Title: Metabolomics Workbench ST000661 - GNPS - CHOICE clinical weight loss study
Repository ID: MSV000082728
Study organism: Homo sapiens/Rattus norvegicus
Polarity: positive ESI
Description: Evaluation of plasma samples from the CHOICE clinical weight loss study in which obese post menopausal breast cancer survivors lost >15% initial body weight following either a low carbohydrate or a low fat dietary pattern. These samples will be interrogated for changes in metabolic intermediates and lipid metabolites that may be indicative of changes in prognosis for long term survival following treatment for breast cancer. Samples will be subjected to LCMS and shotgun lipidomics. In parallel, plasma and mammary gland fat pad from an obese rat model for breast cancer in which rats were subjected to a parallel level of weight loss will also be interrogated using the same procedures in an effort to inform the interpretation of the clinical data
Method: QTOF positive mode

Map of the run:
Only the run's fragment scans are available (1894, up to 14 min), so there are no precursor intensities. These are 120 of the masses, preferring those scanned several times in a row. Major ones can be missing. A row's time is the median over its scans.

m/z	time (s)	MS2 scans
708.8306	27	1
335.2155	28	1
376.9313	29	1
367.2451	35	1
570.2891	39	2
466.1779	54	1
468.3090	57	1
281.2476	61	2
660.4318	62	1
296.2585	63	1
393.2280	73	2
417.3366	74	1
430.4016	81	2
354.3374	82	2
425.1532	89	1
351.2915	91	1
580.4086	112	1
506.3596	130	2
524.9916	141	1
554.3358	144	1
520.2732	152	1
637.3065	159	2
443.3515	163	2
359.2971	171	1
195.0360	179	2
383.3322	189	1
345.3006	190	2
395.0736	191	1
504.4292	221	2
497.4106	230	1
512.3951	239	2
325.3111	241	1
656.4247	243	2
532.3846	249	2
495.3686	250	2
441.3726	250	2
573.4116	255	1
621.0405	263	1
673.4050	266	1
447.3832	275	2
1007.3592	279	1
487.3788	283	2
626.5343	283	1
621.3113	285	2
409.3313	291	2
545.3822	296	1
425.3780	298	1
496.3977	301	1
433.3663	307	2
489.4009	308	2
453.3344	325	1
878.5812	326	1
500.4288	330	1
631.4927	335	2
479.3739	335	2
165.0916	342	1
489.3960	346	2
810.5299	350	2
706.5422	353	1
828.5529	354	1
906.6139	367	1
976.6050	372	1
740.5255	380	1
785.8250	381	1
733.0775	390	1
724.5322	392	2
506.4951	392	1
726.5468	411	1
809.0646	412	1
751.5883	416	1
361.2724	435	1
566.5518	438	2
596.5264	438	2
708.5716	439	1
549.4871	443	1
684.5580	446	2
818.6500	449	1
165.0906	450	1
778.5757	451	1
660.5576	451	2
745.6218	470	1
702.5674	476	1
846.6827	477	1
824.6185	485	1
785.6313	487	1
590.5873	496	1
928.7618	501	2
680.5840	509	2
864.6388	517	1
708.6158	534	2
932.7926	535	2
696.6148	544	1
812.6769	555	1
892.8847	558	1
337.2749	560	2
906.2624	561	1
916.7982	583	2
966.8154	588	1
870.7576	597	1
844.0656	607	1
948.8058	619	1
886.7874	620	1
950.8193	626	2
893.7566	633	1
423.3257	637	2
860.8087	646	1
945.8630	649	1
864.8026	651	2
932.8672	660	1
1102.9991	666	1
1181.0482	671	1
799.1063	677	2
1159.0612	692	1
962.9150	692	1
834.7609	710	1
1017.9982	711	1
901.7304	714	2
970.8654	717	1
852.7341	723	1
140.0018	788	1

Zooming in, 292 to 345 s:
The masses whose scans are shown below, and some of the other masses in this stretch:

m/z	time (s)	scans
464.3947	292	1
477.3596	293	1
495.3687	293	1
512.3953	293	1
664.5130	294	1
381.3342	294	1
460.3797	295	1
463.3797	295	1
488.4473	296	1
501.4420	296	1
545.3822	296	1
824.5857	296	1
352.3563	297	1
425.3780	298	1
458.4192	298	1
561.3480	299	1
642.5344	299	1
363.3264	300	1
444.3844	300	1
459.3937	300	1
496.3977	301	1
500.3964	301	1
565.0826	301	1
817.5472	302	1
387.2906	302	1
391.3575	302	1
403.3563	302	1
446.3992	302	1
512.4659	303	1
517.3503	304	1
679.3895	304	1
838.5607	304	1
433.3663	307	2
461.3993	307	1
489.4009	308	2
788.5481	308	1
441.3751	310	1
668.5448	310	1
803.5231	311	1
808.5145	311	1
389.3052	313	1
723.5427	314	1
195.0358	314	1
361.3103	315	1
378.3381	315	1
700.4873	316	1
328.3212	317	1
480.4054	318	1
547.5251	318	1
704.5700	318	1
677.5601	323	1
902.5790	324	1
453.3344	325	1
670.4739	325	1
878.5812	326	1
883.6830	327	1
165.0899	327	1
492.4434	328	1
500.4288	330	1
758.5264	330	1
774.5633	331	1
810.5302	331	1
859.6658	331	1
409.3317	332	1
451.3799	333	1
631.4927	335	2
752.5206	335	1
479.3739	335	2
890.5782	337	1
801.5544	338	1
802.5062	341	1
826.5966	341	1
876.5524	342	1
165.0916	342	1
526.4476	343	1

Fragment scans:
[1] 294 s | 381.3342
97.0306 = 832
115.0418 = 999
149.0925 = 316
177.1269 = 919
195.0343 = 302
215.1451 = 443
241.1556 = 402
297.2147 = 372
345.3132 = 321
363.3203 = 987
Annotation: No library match. No formula scored well. Precursor loses 2 H2O to 345.3132.

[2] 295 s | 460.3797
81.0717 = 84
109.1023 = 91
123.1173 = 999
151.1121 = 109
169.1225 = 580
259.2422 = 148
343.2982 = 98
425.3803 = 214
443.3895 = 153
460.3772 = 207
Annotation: The ion is C29H50NO3+.
Peak assignments:
  109.1023 C8H13+
  123.1173 C9H15+
  151.1121 C10H15O+
  169.1225 C10H17O2+
  259.2422 C19H31+
  343.2982 C24H39O+
  460.3772 C29H50NO3+ (precursor)

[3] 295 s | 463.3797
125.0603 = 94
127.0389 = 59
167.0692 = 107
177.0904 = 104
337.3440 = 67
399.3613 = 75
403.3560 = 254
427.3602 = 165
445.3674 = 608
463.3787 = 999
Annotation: The ion is C29H51O4+. A better scan would help confirm this.
Peak assignments:
  125.0603 C7H9O2+
  127.0389 C6H7O3+
  177.0904 C11H13O2+
  399.3613 C28H47O+ (loss of CH2O2 + H2O)
  403.3560 C27H47O2+ (loss of C2H4O2)
  427.3602 C29H47O2+ (loss of 2 H2O)
  445.3674 C29H49O3+ (loss of H2O)
  463.3787 C29H51O4+ (precursor)

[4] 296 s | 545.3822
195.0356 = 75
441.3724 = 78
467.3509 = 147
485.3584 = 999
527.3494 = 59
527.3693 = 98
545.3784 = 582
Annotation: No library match. Ranked ion formulas (unconfirmed): C28H53N2O8+ 0.85. The first would be C28H52N2O8 as [M+H]+. If C28H53N2O8+: peaks explained: 527.3693 C28H51N2O7+, 485.3584 C26H49N2O6+, 467.3509 C26H47N2O5+, 441.3724 C25H49N2O4+. Precursor loses C2H4O2 to 485.3584.

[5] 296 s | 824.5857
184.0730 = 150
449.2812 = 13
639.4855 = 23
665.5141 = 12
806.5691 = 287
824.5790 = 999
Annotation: Tentative composition C46H83NO9P+.
Peak assignments:
  184.0730 C5H15NO4P+
  449.2812 C26H42O4P+
  806.5691 C46H81NO8P+ (loss of H2O)
  824.5790 C46H83NO9P+ (precursor)

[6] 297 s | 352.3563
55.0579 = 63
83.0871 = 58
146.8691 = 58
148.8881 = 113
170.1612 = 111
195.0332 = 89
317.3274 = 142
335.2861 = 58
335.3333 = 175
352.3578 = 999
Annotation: Tentative composition C23H46NO+. A better scan would help confirm this.

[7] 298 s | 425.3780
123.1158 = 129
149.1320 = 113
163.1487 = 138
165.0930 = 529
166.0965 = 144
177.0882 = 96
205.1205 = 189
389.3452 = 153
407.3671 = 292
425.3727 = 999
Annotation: The ion is C30H49O+.

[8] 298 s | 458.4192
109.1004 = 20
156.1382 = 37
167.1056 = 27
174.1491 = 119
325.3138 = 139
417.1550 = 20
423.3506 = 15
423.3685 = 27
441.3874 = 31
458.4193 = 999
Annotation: Tentative composition C27H56NO4+. A better scan would help confirm this.

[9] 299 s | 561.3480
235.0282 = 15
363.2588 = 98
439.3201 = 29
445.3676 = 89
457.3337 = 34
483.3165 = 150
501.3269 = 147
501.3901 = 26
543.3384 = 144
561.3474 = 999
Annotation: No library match. Ranked ion formulas (unconfirmed): C30H49N4O4S+ 0.25. Precursor loses H2O to 543.3384, C2H4O2 to 501.3269.

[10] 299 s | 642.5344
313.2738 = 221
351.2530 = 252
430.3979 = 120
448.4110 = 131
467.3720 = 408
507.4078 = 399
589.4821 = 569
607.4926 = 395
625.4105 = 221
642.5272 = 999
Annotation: C37H72NO7+; most likely C37H68O7 as [M+NH4]+. No structure assigned.
Peak assignments:
  313.2738 C19H37O3+
  351.2530 C21H35O4+
  467.3720 C28H51O5+
  589.4821 C37H65O5+ (loss of 2 H2O + NH3)
  607.4926 C37H67O6+ (loss of H2O + NH3)
  642.5272 C37H72NO7+ (precursor)

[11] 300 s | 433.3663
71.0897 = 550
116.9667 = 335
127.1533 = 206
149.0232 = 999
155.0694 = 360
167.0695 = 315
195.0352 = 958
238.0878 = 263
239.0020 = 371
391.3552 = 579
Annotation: Tentative composition C28H49O3+. A better scan would help confirm this.

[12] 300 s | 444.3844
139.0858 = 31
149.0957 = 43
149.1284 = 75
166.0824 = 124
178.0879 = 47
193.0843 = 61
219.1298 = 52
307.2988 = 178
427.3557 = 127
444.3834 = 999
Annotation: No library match. No formula scored well. Precursor loses NH3 to 427.3557. Low-mass fragments fit 149.1284 C6H17N2O2+.

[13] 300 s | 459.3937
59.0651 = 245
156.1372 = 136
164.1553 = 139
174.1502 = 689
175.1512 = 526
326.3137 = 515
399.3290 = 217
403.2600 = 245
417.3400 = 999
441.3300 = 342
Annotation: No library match. No formula scored well. Low-mass fragments fit 174.1502 C9H20NO2+.

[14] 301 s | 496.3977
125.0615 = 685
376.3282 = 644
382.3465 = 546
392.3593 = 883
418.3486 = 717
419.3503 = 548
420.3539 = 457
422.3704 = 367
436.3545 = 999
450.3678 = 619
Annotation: Tentative composition C29H54NO5+. A better scan would help confirm this.

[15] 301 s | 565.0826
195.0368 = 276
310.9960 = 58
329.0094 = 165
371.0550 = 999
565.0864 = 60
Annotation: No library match. Ranked ion formulas (unconfirmed): C27H22N2O8PS+ 0.09.

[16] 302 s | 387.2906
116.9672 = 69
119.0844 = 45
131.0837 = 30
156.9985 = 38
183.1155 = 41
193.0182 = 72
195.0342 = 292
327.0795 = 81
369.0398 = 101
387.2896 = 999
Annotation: Tentative composition C25H39O3+.

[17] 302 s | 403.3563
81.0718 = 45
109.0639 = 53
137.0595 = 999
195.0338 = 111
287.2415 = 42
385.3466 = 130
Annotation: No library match. Ranked ion formulas (unconfirmed): C27H47O2+ 0.82. If C27H47O2+: fragment formulas: 385.3466 C27H45O+, 137.0595 C8H9O2+. Precursor loses H2O to 385.3466.

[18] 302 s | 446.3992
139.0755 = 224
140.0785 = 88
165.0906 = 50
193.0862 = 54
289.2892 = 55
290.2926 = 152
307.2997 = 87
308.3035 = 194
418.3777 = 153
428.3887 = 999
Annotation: Tentative composition C29H52NO2+. A better scan would help confirm this.
Peak assignments:
  139.0755 C8H11O2+
  165.0906 C10H13O2+
  289.2892 C21H37+
  307.2997 C21H39O+
  428.3887 C29H50NO+ (loss of H2O)

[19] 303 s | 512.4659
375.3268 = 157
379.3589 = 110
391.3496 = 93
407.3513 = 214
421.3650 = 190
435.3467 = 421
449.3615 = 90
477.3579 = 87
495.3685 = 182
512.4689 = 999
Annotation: Tentative composition C31H62NO4+. A better scan would help confirm this.

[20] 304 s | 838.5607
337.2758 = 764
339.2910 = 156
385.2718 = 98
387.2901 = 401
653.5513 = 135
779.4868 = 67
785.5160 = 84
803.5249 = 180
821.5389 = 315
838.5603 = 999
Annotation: The ion is C46H81NO10P+. Likely class: Glycerophospholipids.
Peak assignments:
  337.2758 C21H37O3+
  339.2910 C21H39O3+
  385.2718 C18H42O6P+
  387.2901 C25H39O3+
  779.4868 C43H72O10P+ (loss of C3H9N)
  785.5160 C46H74O8P+ (loss of 2 H2O + NH3)
  803.5249 C46H76O9P+ (loss of H2O + NH3)
  821.5389 C46H78O10P+ (loss of NH3)
  838.5603 C46H81NO10P+ (precursor)

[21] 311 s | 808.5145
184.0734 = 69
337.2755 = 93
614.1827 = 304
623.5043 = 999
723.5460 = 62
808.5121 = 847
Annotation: Level 3: PS 38:6 | C44H74NO10P | [M+H]+.
Peak assignments:
  337.2755 C21H37O3+
  808.5121 C44H75NO10P+ (precursor)

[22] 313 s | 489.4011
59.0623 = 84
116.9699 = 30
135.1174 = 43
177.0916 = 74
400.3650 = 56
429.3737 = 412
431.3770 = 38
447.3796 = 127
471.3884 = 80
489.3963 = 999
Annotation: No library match. No formula scored well. Precursor loses H2O to 471.3884. Low-mass fragments fit 135.1174 C10H15+.

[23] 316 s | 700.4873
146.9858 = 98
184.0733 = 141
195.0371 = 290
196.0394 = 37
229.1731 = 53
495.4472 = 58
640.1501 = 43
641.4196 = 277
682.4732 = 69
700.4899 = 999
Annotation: C36H72NNaO8P+; most likely C36H72NO8P as [M+Na]+. No structure assigned. A better scan would help confirm this.
Peak assignments:
  495.4472 C34H57NO+•
  641.4196 C33H63NaO8P+ (loss of C3H9N)
  700.4899 C36H72NNaO8P+ (precursor)

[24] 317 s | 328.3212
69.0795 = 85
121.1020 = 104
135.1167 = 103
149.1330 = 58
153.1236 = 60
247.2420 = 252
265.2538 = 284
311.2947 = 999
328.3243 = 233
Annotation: Probably FA 18:1 ethyl ester, C20H38O2, as [M+NH4]+.
Peak assignments:
  121.1020 C9H13+
  135.1167 C10H15+
  149.1330 C11H17+
  247.2420 C18H31+
  265.2538 C18H33O+
  311.2947 C20H39O2+ (loss of NH3)
  328.3243 C20H42NO2+ (precursor)

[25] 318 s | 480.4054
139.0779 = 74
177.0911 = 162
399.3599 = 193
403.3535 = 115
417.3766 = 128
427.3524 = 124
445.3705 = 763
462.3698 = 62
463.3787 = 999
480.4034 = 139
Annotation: Tentative composition C29H54NO4+. Another ion of the same compound would help confirm this.
Peak assignments:
  177.0911 C11H13O2+
  445.3705 C29H49O3+ (loss of H2O + NH3)
  463.3787 C29H51O4+ (loss of NH3)
  480.4034 C29H54NO4+ (precursor)

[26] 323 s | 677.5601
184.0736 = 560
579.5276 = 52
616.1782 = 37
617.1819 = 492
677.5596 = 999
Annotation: sphingomyelin; SM 32:0;O2; C37H77N2O6P; [M+H]+. Only the total of carbons and double bonds is known.
Peak assignments:
  184.0736 C5H15NO4P+
  579.5276 C32H72N2O4P+ (loss of C5H6O2)
  677.5596 C37H78N2O6P+ (precursor)

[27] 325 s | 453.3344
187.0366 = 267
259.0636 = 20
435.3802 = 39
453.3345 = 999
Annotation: The ion is C28H46NaO3+. Another ion of the same compound would help confirm this.
Peak assignments:
  187.0366 C9H8NaO3+
  453.3345 C28H46NaO3+ (precursor)

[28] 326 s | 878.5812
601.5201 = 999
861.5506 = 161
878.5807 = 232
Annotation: phosphatidylinositol; PI 36:3; C45H81O13P; [M+NH4]+. Only the total of carbons and double bonds is known.
Peak assignments:
  601.5201 C39H69O4+
  861.5506 C45H82O13P+ (loss of NH3)
  878.5807 C45H85NO13P+ (precursor)

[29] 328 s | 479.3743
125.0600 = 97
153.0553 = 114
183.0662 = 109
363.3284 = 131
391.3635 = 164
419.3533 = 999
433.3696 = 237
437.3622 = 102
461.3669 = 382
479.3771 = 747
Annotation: C29H51O5+; most likely C29H50O5 as [M+H]+. No structure assigned.
Peak assignments:
  125.0600 C7H9O2+
  153.0553 C8H9O3+
  183.0662 C9H11O4+
  363.3284 C24H43O2+
  419.3533 C27H47O3+ (loss of C2H4O2)
  433.3696 C28H49O3+ (loss of CH2O2)
  437.3622 C27H49O4+ (loss of C2H2O)
  479.3771 C29H51O5+ (precursor)

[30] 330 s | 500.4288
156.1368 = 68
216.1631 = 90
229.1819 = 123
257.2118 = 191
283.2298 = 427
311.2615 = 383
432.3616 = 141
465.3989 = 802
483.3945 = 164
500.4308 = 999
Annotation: Tentative composition C29H58NO5+. A better scan would help confirm this.

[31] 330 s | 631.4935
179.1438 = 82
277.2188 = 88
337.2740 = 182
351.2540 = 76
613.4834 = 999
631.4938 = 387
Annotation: Tentative composition C39H67O6+.
Peak assignments:
  179.1438 C12H19O+
  337.2740 C21H37O3+
  351.2540 C21H35O4+
  613.4834 C39H65O5+ (loss of H2O)
  631.4938 C39H67O6+ (precursor)

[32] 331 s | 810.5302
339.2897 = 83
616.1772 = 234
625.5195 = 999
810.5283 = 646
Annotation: phosphatidylserine; PS 38:5; C44H76NO10P; [M+H]+. Only the total of carbons and double bonds is known.
Peak assignments:
  339.2897 C21H39O3+
  810.5283 C44H77NO10P+ (precursor)

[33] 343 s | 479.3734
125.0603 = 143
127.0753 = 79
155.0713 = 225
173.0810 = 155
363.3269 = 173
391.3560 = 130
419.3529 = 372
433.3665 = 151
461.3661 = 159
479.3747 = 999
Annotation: The ion is C29H51O5+.
Peak assignments:
  125.0603 C7H9O2+
  127.0753 C7H11O2+
  155.0713 C8H11O3+
  173.0810 C8H13O4+
  363.3269 C24H43O2+
  391.3560 C26H47O2+ (loss of C3H4O3)
  419.3529 C27H47O3+ (loss of C2H4O2)
  433.3665 C28H49O3+ (loss of CH2O2)
  461.3661 C29H49O4+ (loss of H2O)
  479.3747 C29H51O5+ (precursor)

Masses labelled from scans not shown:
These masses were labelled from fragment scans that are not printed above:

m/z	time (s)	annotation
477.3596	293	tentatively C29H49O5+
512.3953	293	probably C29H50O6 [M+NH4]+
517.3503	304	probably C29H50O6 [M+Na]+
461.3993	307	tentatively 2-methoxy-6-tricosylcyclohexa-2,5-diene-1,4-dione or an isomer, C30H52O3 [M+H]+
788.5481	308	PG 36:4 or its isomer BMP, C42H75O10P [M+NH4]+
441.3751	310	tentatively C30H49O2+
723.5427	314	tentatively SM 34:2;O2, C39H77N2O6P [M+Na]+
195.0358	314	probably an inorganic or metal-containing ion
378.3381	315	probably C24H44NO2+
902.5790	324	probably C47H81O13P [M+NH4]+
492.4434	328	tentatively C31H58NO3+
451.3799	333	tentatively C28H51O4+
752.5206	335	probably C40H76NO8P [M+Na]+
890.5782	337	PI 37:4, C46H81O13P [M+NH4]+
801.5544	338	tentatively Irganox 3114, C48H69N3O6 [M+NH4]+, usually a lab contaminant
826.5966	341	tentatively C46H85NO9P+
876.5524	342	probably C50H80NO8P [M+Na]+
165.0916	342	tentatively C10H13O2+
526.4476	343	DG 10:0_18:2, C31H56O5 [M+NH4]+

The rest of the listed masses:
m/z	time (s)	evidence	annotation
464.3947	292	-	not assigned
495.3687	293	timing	probably [M+H]+ of the molecule that gives 512.3953 (C29H50O6)
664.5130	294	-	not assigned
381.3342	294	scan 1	not assigned
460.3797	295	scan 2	C29H50NO3+
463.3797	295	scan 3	probably C29H51O4+
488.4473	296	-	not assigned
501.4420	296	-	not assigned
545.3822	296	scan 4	not assigned
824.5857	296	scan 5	tentatively C46H83NO9P+
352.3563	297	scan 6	tentatively C23H46NO+
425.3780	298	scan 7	probably C30H49O+
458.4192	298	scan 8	tentatively C27H56NO4+
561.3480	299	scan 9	not assigned
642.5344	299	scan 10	probably C37H68O7 [M+NH4]+
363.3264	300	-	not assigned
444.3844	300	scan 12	not assigned
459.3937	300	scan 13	not assigned
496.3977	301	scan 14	tentatively C29H54NO5+
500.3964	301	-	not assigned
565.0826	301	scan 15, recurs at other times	not assigned (perhaps background, or a peak's tail)
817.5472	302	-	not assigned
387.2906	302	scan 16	tentatively C25H39O3+
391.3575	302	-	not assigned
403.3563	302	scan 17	not assigned
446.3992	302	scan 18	tentatively C29H52NO2+
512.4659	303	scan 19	tentatively C31H62NO4+
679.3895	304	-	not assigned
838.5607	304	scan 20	C46H81NO10P+
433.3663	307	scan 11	tentatively C28H49O3+
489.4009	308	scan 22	not assigned
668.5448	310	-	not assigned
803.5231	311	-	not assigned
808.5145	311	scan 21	PS 38:6, C44H74NO10P [M+H]+
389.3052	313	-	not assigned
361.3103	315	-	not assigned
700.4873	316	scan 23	probably C36H72NO8P [M+Na]+
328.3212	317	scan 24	likely FA 18:1 ethyl ester, C20H38O2 [M+NH4]+
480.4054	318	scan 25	tentatively C29H54NO4+
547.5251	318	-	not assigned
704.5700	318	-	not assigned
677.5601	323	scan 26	SM 32:0;O2, C37H77N2O6P [M+H]+
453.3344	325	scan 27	probably C28H46NaO3+
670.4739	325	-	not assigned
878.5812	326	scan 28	PI 36:3, C45H81O13P [M+NH4]+
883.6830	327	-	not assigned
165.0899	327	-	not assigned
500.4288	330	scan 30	tentatively C29H58NO5+
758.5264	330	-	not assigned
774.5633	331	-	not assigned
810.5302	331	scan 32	PS 38:5, C44H76NO10P [M+H]+
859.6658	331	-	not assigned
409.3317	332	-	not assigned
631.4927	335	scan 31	tentatively C39H67O6+
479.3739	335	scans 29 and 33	probably C29H50O5 [M+H]+
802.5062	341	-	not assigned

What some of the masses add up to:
- At 293 s, 2 masses probably come from one molecule, C29H50O6: 512.3953 [M+NH4]+ and 495.3687 [M+H]+.